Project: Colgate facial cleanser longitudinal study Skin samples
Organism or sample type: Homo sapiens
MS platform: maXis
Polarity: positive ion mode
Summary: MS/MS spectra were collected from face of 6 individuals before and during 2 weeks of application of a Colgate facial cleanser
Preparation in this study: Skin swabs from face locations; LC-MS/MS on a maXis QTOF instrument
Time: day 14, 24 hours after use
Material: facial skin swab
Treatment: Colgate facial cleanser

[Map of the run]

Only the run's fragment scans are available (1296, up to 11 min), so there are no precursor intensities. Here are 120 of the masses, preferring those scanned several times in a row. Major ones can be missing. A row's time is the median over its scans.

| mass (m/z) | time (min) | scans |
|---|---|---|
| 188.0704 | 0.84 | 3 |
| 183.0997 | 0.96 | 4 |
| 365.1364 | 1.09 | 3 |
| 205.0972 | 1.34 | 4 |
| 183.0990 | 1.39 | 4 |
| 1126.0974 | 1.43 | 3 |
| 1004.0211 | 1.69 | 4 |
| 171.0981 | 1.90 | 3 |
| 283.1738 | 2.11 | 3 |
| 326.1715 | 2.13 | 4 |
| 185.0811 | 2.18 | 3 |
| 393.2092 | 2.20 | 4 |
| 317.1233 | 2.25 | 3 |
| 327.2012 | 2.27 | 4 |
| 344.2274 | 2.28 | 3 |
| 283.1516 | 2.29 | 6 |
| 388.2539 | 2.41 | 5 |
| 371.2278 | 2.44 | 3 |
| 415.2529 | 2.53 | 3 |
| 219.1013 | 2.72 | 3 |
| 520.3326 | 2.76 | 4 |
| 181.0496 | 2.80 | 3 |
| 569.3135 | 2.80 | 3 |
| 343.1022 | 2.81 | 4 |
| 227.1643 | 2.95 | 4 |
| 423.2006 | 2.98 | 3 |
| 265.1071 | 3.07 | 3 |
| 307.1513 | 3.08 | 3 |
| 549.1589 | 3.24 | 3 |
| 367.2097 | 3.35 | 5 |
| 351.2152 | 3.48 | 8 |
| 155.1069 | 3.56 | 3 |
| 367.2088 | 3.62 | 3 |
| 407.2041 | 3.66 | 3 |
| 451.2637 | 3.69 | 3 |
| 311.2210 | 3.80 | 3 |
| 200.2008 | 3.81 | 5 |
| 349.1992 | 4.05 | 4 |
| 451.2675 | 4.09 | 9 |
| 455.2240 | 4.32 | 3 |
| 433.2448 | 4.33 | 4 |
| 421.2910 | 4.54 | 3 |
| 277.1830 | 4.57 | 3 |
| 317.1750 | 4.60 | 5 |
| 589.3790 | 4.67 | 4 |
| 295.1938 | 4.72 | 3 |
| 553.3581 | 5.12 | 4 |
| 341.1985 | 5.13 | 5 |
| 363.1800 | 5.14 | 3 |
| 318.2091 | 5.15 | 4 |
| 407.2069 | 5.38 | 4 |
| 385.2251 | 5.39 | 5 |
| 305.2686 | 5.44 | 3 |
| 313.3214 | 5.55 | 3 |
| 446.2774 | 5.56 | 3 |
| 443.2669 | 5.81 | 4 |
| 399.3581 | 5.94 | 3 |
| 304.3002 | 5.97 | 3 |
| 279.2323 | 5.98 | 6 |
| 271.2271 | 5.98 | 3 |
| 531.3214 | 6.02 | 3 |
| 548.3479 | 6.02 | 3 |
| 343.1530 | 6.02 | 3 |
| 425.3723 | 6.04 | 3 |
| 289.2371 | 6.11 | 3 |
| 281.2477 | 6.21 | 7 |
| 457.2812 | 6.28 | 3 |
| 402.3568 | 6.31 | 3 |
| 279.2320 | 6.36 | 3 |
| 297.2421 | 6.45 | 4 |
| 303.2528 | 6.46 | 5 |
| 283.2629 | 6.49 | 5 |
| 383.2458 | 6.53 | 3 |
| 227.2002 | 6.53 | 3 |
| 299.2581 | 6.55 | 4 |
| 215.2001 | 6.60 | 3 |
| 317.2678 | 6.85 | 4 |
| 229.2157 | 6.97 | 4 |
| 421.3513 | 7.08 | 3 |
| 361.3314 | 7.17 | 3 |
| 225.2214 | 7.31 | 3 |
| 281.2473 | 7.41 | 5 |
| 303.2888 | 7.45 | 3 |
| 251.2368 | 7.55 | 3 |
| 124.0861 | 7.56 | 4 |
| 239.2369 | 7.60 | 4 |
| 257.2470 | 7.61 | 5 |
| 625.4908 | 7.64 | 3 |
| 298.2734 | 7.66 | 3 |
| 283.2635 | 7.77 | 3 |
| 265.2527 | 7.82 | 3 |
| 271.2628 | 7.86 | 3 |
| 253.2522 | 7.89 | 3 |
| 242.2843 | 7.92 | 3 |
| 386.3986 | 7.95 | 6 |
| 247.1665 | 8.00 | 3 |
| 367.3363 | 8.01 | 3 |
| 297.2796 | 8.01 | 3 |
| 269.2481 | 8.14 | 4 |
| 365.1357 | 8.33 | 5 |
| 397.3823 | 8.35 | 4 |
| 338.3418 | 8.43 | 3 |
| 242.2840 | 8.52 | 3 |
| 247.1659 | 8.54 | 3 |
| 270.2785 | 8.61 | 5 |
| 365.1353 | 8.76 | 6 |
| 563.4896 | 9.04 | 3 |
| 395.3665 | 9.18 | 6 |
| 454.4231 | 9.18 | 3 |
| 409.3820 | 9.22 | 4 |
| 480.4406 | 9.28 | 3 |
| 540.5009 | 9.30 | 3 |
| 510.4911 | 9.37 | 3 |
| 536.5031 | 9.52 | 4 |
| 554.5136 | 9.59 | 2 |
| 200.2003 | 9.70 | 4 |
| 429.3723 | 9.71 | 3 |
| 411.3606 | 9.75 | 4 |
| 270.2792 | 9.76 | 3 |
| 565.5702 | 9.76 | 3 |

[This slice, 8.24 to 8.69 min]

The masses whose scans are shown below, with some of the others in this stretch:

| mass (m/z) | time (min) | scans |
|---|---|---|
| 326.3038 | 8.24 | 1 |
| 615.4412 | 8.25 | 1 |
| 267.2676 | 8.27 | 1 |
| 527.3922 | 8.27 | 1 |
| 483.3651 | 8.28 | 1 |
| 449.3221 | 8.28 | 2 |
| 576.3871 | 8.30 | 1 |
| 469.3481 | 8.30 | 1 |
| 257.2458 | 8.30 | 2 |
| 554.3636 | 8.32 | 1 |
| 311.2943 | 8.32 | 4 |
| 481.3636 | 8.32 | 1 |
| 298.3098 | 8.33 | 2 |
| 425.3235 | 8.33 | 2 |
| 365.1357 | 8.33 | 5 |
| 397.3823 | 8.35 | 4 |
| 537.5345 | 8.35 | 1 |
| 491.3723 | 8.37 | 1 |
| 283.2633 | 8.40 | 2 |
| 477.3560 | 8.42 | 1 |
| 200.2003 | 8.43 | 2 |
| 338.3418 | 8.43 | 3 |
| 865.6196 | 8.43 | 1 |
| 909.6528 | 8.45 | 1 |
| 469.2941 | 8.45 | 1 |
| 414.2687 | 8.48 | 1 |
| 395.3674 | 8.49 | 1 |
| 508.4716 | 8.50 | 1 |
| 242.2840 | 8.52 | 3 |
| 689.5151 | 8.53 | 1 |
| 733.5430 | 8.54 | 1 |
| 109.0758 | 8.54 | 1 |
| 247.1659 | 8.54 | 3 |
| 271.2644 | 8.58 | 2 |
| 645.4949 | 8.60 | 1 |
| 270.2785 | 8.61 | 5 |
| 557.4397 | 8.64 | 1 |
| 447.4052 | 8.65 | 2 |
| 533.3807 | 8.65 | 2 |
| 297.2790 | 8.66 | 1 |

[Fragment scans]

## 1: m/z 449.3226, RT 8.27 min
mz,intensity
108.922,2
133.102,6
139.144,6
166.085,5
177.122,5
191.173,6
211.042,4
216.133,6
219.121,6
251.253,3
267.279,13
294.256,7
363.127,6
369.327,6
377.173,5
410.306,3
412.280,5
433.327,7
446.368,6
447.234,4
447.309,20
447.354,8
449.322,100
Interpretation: Best ion formula, uncertain: C25H46NaO5+. Another ion of the same compound would help confirm this.

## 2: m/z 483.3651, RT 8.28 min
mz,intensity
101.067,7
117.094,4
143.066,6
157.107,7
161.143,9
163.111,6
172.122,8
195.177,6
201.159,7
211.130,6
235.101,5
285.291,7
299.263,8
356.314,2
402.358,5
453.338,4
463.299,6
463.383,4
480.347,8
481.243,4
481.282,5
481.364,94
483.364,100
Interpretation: Best ion formula, uncertain: C28H51O6+. This scan alone may not settle the call.

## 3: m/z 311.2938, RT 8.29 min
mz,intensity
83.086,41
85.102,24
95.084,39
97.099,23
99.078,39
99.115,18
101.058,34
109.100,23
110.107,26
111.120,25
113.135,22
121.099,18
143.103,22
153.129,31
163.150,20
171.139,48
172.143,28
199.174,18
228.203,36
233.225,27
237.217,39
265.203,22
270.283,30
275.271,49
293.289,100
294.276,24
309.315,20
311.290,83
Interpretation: By mass alone: 171.139 C10H19O2+, 99.115 C7H15+, 83.086 C6H11+.

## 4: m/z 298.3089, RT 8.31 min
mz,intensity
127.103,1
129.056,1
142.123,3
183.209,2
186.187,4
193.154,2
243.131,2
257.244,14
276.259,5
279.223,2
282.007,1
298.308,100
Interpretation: Ion formula C19H40NO+; adduct and structure open. This scan alone may not settle the call.

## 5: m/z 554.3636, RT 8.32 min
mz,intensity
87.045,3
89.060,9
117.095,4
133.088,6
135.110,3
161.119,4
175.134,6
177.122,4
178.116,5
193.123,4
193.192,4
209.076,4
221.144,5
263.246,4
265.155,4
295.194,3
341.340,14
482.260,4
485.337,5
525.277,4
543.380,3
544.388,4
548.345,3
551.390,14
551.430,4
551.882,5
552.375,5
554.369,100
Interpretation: Best ion formula, uncertain: C30H52NO8+. The call may need more than this one scan.

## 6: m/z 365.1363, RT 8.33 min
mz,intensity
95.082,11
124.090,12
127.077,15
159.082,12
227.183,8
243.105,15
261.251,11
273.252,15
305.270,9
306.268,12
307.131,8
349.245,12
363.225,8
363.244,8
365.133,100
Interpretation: Best ion formula, uncertain: C20H22NaO5+. This scan alone may not settle the call.

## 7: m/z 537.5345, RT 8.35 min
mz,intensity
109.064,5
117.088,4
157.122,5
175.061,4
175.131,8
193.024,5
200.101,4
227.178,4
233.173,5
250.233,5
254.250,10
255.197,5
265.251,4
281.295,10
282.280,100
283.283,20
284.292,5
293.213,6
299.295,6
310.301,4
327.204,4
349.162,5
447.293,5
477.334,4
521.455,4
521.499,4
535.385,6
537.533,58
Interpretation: Fragments: 282.280 C18H36NO+, 254.250 C16H32NO+. Best ion formula, uncertain: C34H69N2O2+.
Possible structures for C34H68N2O2 [M+H]+ (probability):
  N-[2-(hexadecanoylamino)ethyl]hexadecanamide, CCCCCCCCCCCCCCCC(=O)NCCNC(=O)CCCCCCCCCCCCCCC: 37%
  2-hexyl-N-[2-(2-hexyldecanoylamino)ethyl]decanamide, CCCCCCCCC(CCCCCC)C(=O)NCCNC(=O)C(CCCCCC)CCCCCCCC: 8%
  2-[2-(hexadecanoylamino)ethyl]hexadecanamide, CCCCCCCCCCCCCCCC(=O)NCCC(CCCCCCCCCCCCCC)C(N)=O: 4%
  other: 51%

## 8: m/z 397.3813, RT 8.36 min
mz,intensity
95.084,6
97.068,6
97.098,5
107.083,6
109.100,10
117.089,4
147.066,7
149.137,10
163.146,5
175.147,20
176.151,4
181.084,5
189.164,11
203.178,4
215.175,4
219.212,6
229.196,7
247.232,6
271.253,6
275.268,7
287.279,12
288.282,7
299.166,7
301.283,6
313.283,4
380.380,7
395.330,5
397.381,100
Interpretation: Best ion formula, uncertain: C29H49+. This scan alone may not settle the call.

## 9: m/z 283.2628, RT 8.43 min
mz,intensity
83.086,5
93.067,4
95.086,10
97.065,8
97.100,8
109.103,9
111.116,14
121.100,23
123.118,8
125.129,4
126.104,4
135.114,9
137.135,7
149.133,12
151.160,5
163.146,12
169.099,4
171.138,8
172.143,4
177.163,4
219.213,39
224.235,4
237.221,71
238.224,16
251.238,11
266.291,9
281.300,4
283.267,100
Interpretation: Mass differences fit CH4O to 251.238, C2H6O to 237.221. By mass alone: 123.118 C9H15+, 111.116 C8H15+, 97.100 C7H13+, 95.086 C7H11+, 83.086 C6H11+.

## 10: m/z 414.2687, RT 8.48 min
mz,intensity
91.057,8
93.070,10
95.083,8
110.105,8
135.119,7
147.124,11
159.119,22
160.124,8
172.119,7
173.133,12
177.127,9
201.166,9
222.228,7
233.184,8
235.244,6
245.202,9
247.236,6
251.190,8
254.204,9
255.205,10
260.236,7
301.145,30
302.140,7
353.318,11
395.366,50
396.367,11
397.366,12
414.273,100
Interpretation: By mass alone: 173.133 C13H17+, 147.124 C5H15N4O+, 93.070 C7H9+.

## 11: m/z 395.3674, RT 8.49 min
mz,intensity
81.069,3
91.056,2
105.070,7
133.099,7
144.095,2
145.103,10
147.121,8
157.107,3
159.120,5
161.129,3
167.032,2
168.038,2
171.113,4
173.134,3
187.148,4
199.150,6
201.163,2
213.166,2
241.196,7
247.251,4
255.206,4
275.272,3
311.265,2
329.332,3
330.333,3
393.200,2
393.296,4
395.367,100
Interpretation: Peaks explained: 275.272 C20H35+, 241.196 C18H25+, 201.163 C15H21+, 187.148 C14H19+, 105.070 C8H9+, 81.069 C6H9+. Best ion formula, uncertain: C29H47+.

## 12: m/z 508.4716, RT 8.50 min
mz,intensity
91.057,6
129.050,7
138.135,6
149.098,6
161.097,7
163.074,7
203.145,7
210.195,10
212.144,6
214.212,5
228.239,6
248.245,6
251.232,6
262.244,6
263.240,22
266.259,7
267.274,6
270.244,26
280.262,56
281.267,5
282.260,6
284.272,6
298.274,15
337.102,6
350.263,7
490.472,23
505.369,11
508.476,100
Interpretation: Assigned product ions: 298.274 C18H36NO2+, 280.262 C18H34NO+, 270.244 C16H32NO2+. Best ion formula, uncertain: C32H62NO3+.

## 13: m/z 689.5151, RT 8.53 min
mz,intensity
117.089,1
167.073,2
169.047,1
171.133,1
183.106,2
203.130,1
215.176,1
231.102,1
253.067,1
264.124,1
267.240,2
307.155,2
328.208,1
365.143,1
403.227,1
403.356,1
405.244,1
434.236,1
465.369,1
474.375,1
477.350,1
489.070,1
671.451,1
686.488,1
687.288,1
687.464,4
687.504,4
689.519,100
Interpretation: Best ion formula, uncertain: C36H74NaO10+. Another ion of the same compound would help confirm this.

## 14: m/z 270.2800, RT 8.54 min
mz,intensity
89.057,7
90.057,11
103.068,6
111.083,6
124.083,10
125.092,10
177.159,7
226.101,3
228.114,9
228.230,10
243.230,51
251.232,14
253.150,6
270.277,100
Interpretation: Best ion formula, uncertain: C17H36NO+. This scan alone may not settle the call.

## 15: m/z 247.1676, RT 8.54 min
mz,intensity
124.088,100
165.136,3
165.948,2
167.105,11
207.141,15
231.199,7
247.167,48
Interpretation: Best ion formula, uncertain: C12H19N6+. This scan alone may not settle the call.

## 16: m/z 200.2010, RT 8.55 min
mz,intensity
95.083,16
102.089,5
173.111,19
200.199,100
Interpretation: Best ion formula, uncertain: C12H26NO+.

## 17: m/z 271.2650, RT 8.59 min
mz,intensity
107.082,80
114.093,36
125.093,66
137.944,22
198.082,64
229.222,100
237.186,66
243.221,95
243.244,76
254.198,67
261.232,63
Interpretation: Best ion formula, uncertain: C17H35O2+. This scan alone may not settle the call.

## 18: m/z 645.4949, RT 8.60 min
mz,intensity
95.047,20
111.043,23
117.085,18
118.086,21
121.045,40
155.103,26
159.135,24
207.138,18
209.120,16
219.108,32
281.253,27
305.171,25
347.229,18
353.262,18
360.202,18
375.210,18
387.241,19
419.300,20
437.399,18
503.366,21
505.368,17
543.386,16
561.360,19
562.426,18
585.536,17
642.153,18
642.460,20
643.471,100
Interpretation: Best ion formula, uncertain: C34H70NaO9+. Another ion of the same compound would help confirm this.

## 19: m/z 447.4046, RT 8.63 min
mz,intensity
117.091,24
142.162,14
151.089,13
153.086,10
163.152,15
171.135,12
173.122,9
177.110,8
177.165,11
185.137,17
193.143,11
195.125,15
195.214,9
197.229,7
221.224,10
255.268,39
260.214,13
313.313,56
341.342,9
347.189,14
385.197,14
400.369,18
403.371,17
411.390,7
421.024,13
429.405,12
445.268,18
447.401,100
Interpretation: Best ion formula, uncertain: C26H55O5+. This scan alone may not settle the call.

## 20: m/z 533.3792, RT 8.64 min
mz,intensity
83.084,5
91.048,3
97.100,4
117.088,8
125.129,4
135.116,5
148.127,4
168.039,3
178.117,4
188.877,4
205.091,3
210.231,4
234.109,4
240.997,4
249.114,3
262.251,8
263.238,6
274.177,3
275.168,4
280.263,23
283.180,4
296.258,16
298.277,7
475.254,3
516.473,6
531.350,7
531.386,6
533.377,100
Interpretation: By mass alone: 97.100 C7H13+, 83.084 C6H11+.

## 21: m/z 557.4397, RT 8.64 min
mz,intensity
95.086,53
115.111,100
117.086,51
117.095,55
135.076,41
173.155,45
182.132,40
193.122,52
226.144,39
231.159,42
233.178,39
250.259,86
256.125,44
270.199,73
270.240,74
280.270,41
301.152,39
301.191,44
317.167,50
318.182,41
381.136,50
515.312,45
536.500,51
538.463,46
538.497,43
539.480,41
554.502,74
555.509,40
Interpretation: Best ion formula, uncertain: C30H62NaO7+. Another ion of the same compound would help confirm this. Much of the strong signal is not assigned to this ion.

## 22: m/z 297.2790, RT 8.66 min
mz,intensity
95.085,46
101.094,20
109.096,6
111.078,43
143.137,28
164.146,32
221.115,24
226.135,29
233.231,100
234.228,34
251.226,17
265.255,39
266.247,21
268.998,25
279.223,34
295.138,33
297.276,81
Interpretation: Ion formula C19H37O2+; adduct and structure open. This scan alone may not settle the call. Much of the strong signal is not assigned to this ion.

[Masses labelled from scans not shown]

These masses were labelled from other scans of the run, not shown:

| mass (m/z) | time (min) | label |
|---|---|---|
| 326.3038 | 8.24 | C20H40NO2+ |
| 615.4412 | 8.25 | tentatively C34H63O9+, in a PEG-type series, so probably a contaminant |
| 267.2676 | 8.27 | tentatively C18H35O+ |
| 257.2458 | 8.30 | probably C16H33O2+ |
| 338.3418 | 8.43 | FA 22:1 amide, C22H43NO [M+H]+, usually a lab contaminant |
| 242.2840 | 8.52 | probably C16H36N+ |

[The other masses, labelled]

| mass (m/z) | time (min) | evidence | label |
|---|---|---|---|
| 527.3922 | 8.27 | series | likely an ethoxylated polymer, in a series 44.026 Da apart in neutral mass |
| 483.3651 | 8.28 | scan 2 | tentatively C28H51O6+, in a PEG-type series, so probably a contaminant |
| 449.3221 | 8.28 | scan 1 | tentatively C25H46NaO5+ |
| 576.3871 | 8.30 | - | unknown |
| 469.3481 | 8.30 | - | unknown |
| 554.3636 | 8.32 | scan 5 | tentatively C30H52NO8+ |
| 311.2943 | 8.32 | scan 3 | unknown |
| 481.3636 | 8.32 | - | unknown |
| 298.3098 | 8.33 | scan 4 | probably C19H40NO+ |
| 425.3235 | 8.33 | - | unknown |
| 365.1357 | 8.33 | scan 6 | tentatively C20H22NaO5+ |
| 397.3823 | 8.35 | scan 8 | tentatively C29H49+ |
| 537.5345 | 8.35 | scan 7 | tentatively C34H69N2O2+ |
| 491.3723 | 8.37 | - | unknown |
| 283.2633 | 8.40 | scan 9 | unknown |
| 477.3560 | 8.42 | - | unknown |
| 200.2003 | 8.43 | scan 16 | tentatively C12H26NO+ |
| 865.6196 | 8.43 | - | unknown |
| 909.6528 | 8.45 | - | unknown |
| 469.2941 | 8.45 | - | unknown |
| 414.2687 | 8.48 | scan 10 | unknown |
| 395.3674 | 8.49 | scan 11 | tentatively C29H47+ |
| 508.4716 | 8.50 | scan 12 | tentatively C32H62NO3+ |
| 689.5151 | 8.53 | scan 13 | tentatively C36H74NaO10+ |
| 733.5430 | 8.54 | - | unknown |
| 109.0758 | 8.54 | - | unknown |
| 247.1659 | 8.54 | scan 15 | tentatively C12H19N6+ |
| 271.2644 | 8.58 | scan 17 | tentatively C17H35O2+ |
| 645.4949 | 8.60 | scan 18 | tentatively C34H70NaO9+ |
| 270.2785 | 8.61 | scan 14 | tentatively C17H36NO+ |
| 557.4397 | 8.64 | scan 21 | tentatively C30H62NaO7+ (the spectrum may be mixed) |
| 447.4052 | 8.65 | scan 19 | tentatively C26H55O5+ |
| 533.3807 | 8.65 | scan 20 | unknown |
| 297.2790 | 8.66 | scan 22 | probably C19H37O2+ (the spectrum may be mixed) |